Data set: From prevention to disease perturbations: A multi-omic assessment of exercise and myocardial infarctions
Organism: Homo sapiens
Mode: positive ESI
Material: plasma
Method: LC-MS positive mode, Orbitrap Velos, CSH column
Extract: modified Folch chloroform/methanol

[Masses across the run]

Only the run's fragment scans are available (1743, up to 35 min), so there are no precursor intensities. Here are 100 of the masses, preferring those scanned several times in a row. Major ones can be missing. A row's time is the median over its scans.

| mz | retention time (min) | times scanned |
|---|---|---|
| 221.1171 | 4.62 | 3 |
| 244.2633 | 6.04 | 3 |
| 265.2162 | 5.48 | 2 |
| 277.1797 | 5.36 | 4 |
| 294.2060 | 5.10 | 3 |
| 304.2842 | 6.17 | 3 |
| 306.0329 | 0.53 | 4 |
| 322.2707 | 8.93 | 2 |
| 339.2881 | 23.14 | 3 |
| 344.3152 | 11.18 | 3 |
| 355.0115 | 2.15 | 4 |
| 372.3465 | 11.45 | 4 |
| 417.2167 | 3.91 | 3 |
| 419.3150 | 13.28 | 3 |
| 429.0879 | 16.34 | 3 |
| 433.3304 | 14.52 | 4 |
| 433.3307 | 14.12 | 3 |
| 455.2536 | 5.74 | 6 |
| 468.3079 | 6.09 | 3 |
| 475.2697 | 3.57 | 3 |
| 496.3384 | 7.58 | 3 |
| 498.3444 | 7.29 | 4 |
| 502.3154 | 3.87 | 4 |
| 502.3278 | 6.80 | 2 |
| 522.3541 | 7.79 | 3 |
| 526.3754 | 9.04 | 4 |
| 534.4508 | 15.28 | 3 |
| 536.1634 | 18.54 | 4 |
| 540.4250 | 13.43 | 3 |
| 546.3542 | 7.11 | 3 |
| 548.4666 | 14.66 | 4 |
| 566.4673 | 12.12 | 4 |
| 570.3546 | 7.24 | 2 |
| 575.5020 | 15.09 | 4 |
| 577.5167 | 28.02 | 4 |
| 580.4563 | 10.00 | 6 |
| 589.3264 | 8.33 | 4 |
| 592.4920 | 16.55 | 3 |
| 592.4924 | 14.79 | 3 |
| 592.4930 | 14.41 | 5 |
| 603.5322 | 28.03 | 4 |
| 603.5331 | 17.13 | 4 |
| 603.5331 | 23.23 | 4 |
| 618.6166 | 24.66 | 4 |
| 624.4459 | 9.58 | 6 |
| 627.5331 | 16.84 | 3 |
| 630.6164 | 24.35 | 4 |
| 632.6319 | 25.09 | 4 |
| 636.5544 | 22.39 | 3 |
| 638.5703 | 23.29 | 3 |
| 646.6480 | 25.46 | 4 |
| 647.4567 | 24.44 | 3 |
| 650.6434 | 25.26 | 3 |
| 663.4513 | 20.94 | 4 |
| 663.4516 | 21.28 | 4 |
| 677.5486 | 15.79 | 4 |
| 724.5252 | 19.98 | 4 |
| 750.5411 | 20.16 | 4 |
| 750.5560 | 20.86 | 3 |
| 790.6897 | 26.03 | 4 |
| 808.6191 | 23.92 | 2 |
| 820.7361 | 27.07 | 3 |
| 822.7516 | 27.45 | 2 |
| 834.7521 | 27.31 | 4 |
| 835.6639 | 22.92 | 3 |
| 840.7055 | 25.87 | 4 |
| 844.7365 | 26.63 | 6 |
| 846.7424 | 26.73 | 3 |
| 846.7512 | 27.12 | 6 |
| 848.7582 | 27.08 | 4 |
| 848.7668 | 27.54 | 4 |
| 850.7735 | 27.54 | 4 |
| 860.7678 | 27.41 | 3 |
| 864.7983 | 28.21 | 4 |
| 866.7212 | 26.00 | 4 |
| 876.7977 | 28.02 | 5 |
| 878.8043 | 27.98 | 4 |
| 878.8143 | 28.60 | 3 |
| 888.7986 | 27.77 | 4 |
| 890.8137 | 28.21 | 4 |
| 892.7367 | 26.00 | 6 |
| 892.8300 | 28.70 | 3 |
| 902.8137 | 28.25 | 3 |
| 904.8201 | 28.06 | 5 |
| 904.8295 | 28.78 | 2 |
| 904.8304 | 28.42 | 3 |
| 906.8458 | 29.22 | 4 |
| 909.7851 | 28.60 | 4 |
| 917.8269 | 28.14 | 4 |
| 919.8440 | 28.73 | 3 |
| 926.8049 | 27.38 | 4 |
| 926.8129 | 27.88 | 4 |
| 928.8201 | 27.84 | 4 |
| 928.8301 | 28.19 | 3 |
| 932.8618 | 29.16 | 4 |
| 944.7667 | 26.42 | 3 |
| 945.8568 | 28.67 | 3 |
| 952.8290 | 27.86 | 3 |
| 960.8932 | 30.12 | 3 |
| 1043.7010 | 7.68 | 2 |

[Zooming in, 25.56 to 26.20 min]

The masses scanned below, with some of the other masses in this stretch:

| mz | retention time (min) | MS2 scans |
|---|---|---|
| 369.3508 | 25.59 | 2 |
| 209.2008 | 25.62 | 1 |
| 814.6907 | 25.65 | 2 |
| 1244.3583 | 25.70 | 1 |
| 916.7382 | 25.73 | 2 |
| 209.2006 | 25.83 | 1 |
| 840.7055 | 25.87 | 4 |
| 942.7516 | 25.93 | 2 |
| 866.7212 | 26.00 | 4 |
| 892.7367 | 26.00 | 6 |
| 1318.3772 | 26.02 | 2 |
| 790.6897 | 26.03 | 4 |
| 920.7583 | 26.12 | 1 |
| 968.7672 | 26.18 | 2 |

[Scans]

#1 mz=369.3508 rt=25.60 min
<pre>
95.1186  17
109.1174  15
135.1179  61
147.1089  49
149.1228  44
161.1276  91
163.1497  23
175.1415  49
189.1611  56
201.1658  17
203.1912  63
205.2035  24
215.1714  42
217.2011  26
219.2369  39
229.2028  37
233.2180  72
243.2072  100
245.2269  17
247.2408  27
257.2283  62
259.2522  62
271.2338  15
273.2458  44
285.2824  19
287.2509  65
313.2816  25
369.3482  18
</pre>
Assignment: Tentative composition C27H45+. A better scan would help confirm this. Much of the strong signal is not assigned to this ion.

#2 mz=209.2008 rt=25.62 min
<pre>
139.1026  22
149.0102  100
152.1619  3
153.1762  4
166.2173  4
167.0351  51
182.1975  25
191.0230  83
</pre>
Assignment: Composition C13H25N2+; not identified further. A better scan would help confirm this. Much of the strong signal is not assigned to this ion.

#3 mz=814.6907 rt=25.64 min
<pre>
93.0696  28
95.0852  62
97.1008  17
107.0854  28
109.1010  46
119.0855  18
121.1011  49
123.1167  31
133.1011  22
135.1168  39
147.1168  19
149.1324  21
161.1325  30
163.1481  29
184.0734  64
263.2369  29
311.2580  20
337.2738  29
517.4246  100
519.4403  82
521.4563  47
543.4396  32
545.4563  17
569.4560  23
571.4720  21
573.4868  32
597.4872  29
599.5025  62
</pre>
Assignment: Level 3: TG 48:5 | C51H88O6 | [M+NH4]+.
Assigned peaks: m/z 599.5025 C39H67O4+; m/z 597.4872 C39H65O4+; m/z 573.4868 C37H65O4+; m/z 571.4720 C37H63O4+; m/z 569.4560 C37H61O4+; m/z 545.4563 C35H61O4+; m/z 543.4396 C35H59O4+; m/z 521.4563 C33H61O4+; m/z 519.4403 C33H59O4+; m/z 517.4246 C33H57O4+; m/z 337.2738 C21H37O3+; m/z 311.2580 C19H35O3+; m/z 263.2369 C18H31O+; m/z 163.1481 C12H19+; m/z 161.1325 C12H17+; m/z 149.1324 C11H17+; m/z 147.1168 C11H15+; m/z 135.1168 C10H15+; m/z 133.1011 C10H13+; m/z 123.1167 C9H15+; m/z 121.1011 C9H13+; m/z 119.0855 C9H11+; m/z 109.1010 C8H13+; m/z 107.0854 C8H11+; m/z 97.1008 C7H13+; m/z 95.0852 C7H11+; m/z 93.0696 C7H9+

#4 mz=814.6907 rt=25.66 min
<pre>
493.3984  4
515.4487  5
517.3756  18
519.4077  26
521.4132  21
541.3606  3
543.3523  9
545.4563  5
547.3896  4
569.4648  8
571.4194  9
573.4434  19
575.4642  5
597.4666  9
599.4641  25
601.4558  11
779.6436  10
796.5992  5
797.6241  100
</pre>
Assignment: Composition C51H92NO6+; not identified further. A better scan would help confirm this. Much of the strong signal is not assigned to this ion.

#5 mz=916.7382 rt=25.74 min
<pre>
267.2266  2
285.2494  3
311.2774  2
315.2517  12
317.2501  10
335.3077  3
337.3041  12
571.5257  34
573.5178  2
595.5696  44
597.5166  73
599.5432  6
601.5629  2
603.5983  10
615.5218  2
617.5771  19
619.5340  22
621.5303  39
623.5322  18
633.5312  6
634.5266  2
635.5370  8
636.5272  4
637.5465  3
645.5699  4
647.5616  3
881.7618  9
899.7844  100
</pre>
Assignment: Tentative composition C59H98NO6+. A better scan would help confirm this.

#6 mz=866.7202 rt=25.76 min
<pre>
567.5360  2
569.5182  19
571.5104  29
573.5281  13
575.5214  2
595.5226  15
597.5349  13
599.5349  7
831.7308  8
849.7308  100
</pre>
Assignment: Tentative composition C55H96NO6+. Much of the strong signal is not assigned to this ion.

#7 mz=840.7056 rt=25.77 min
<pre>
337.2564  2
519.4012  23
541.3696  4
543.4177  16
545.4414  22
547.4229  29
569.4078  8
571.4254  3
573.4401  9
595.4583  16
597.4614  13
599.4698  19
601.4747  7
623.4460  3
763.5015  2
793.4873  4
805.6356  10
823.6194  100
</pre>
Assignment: Composition C53H94NO6+; not identified further. A better scan would help confirm this. Much of the strong signal is not assigned to this ion.

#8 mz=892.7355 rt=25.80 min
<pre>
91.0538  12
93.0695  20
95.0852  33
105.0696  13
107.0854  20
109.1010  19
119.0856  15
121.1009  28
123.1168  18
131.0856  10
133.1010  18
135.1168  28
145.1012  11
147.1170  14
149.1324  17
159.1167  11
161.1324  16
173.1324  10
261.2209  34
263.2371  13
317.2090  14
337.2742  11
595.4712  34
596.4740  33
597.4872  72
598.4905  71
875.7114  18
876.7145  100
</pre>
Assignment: [M+NH4]+ of TG 54:8, C57H94O6 (rule-based lipid annotation). Only the total of carbons and double bonds is known.
Assigned peaks: m/z 875.7114 C57H95O6+ loss of NH3; m/z 597.4872 C39H65O4+; m/z 595.4712 C39H63O4+; m/z 337.2742 C21H37O3+; m/z 263.2371 C18H31O+; m/z 261.2209 C18H29O+; m/z 173.1324 C13H17+; m/z 161.1324 C12H17+; m/z 159.1167 C12H15+; m/z 149.1324 C11H17+; m/z 147.1170 C11H15+; m/z 145.1012 C11H13+; m/z 135.1168 C10H15+; m/z 133.1010 C10H13+; m/z 131.0856 C10H11+; m/z 123.1168 C9H15+; m/z 121.1009 C9H13+; m/z 119.0856 C9H11+; m/z 109.1010 C8H13+; m/z 107.0854 C8H11+; m/z 105.0696 C8H9+; m/z 95.0852 C7H11+; m/z 93.0695 C7H9+; m/z 91.0538 C7H7+

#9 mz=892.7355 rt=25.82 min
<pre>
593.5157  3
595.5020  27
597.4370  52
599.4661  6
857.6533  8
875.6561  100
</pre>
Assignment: Tentative composition C57H98NO6+. A better scan would help confirm this. Much of the strong signal is not assigned to this ion.

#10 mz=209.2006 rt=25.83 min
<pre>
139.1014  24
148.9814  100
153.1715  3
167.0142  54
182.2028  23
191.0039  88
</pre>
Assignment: Composition C13H25N2+; not identified further. A better scan would help confirm this. Much of the strong signal is not assigned to this ion.

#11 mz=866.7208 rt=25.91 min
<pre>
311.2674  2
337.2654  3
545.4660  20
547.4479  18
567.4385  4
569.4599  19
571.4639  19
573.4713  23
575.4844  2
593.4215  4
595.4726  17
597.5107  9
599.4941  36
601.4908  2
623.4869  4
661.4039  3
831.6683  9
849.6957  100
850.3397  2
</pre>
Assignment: Composition C55H96NO6+; not identified further. Class: Glycerolipids. A better scan would help confirm this.
Assigned peaks: m/z 849.6957 C55H93O6+ loss of NH3; m/z 595.4726 C39H63O4+

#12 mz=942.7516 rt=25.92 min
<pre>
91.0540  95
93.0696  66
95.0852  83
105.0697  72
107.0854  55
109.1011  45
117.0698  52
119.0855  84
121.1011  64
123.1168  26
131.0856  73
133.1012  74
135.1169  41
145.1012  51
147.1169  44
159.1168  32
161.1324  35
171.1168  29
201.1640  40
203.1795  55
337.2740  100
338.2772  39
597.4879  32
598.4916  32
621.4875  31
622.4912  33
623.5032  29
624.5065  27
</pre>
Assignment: Level 3: TG 58:11 | C61H96O6 | [M+NH4]+.
Assigned peaks: m/z 623.5032 C41H67O4+; m/z 621.4875 C41H65O4+; m/z 597.4879 C39H65O4+; m/z 337.2740 C21H37O3+; m/z 203.1795 C15H23+; m/z 201.1640 C15H21+; m/z 171.1168 C13H15+; m/z 161.1324 C12H17+; m/z 159.1168 C12H15+; m/z 147.1169 C11H15+; m/z 145.1012 C11H13+; m/z 135.1169 C10H15+; m/z 133.1012 C10H13+; m/z 131.0856 C10H11+; m/z 123.1168 C9H15+; m/z 121.1011 C9H13+; m/z 119.0855 C9H11+; m/z 117.0698 C9H9+; m/z 109.1011 C8H13+; m/z 107.0854 C8H11+; m/z 105.0697 C8H9+; m/z 95.0852 C7H11+; m/z 93.0696 C7H9+; m/z 91.0540 C7H7+

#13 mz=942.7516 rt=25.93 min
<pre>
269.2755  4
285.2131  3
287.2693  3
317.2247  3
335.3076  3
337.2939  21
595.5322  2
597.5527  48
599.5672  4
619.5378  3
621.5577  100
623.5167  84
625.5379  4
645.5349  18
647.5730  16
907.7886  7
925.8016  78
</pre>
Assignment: Tentative composition C61H100NO6+.

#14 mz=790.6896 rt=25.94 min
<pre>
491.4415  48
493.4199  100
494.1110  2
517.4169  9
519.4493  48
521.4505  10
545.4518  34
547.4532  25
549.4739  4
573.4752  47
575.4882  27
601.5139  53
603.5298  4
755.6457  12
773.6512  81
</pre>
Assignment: Composition C49H92NO6+; not identified further.

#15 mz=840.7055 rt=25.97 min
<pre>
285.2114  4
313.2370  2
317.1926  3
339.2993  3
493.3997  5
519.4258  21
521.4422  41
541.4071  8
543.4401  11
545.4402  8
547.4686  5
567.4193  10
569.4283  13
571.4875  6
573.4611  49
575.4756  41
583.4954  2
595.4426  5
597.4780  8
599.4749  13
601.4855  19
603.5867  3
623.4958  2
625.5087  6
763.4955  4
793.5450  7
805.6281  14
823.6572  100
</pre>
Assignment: Tentative composition C53H94NO6+. Much of the strong signal is not assigned to this ion.

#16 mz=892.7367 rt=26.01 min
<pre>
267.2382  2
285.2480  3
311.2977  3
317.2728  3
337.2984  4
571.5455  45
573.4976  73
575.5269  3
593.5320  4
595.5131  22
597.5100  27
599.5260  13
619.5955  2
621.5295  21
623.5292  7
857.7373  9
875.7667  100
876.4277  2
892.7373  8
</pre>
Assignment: Tentative composition C57H98NO6+.
Assigned peaks: m/z 892.7373 C57H98NO6+ precursor; m/z 599.5260 C36H71O6+; m/z 597.5100 C36H69O6+; m/z 571.5455 C39H71O2+

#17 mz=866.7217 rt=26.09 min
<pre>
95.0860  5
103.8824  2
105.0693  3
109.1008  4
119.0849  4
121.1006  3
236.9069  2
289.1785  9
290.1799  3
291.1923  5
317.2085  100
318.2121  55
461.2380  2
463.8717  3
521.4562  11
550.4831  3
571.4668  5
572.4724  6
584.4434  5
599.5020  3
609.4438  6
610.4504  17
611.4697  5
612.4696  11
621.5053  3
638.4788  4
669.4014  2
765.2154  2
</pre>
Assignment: Tentative composition C55H96NO6+.

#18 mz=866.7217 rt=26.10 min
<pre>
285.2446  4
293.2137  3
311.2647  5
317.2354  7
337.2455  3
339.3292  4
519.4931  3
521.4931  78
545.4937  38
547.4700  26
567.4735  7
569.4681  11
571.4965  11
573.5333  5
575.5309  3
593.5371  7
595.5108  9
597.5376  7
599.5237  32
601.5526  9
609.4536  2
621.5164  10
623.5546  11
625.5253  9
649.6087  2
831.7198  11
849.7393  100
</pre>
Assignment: Tentative composition C55H96NO6+.
Assigned peaks: m/z 599.5237 C36H71O6+; m/z 571.4965 C37H65NO3+•; m/z 547.4700 C35H63O4+; m/z 545.4937 C36H65O3+; m/z 521.4931 C34H65O3+

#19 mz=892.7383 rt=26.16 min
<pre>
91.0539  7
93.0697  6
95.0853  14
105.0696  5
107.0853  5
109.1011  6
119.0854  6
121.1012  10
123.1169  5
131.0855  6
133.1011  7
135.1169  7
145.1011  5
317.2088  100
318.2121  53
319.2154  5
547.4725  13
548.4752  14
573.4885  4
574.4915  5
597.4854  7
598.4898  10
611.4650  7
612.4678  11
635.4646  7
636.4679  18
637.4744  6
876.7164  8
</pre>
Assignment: Composition C57H98NO6+; not identified further.

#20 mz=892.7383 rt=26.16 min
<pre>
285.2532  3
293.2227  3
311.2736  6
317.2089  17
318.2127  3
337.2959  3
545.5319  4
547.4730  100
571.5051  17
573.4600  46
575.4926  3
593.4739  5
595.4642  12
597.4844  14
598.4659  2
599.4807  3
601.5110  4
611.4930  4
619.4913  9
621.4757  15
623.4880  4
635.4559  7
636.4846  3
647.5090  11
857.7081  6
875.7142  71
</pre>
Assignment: Tentative composition C57H98NO6+. Class: Glycerolipids.
Assigned peaks: m/z 875.7142 C57H95O6+ loss of NH3; m/z 621.4757 C40H63NO4+•; m/z 619.4913 C38H67O6+; m/z 547.4730 C35H63O4+; m/z 311.2736 C23H35+

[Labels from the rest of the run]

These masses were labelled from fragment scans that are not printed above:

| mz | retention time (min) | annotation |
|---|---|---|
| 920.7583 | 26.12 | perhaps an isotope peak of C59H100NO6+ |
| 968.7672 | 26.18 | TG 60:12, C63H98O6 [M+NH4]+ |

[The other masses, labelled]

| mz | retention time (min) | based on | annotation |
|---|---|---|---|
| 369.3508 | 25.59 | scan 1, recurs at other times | tentatively C27H45+ (the spectrum may be mixed) (perhaps background, or a peak's tail) |
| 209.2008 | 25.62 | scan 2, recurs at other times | probably C13H25N2+ (the spectrum may be mixed) (perhaps background, or a peak's tail) |
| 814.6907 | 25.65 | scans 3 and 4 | TG 48:5, C51H88O6 [M+NH4]+ |
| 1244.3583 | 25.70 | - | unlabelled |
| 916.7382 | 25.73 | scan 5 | tentatively C59H98NO6+ |
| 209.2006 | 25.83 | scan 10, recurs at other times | probably C13H25N2+ (the spectrum may be mixed) (perhaps background, or a peak's tail) |
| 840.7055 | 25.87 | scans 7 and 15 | probably C53H94NO6+ (the spectrum may be mixed) |
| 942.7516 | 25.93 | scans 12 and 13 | TG 58:11, C61H96O6 [M+NH4]+ |
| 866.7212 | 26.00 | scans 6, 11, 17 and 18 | tentatively C55H96NO6+ (the spectrum may be mixed) |
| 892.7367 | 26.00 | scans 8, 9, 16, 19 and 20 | TG 54:8, C57H94O6 [M+NH4]+ |
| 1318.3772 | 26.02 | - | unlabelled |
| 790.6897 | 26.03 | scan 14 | probably C49H92NO6+ |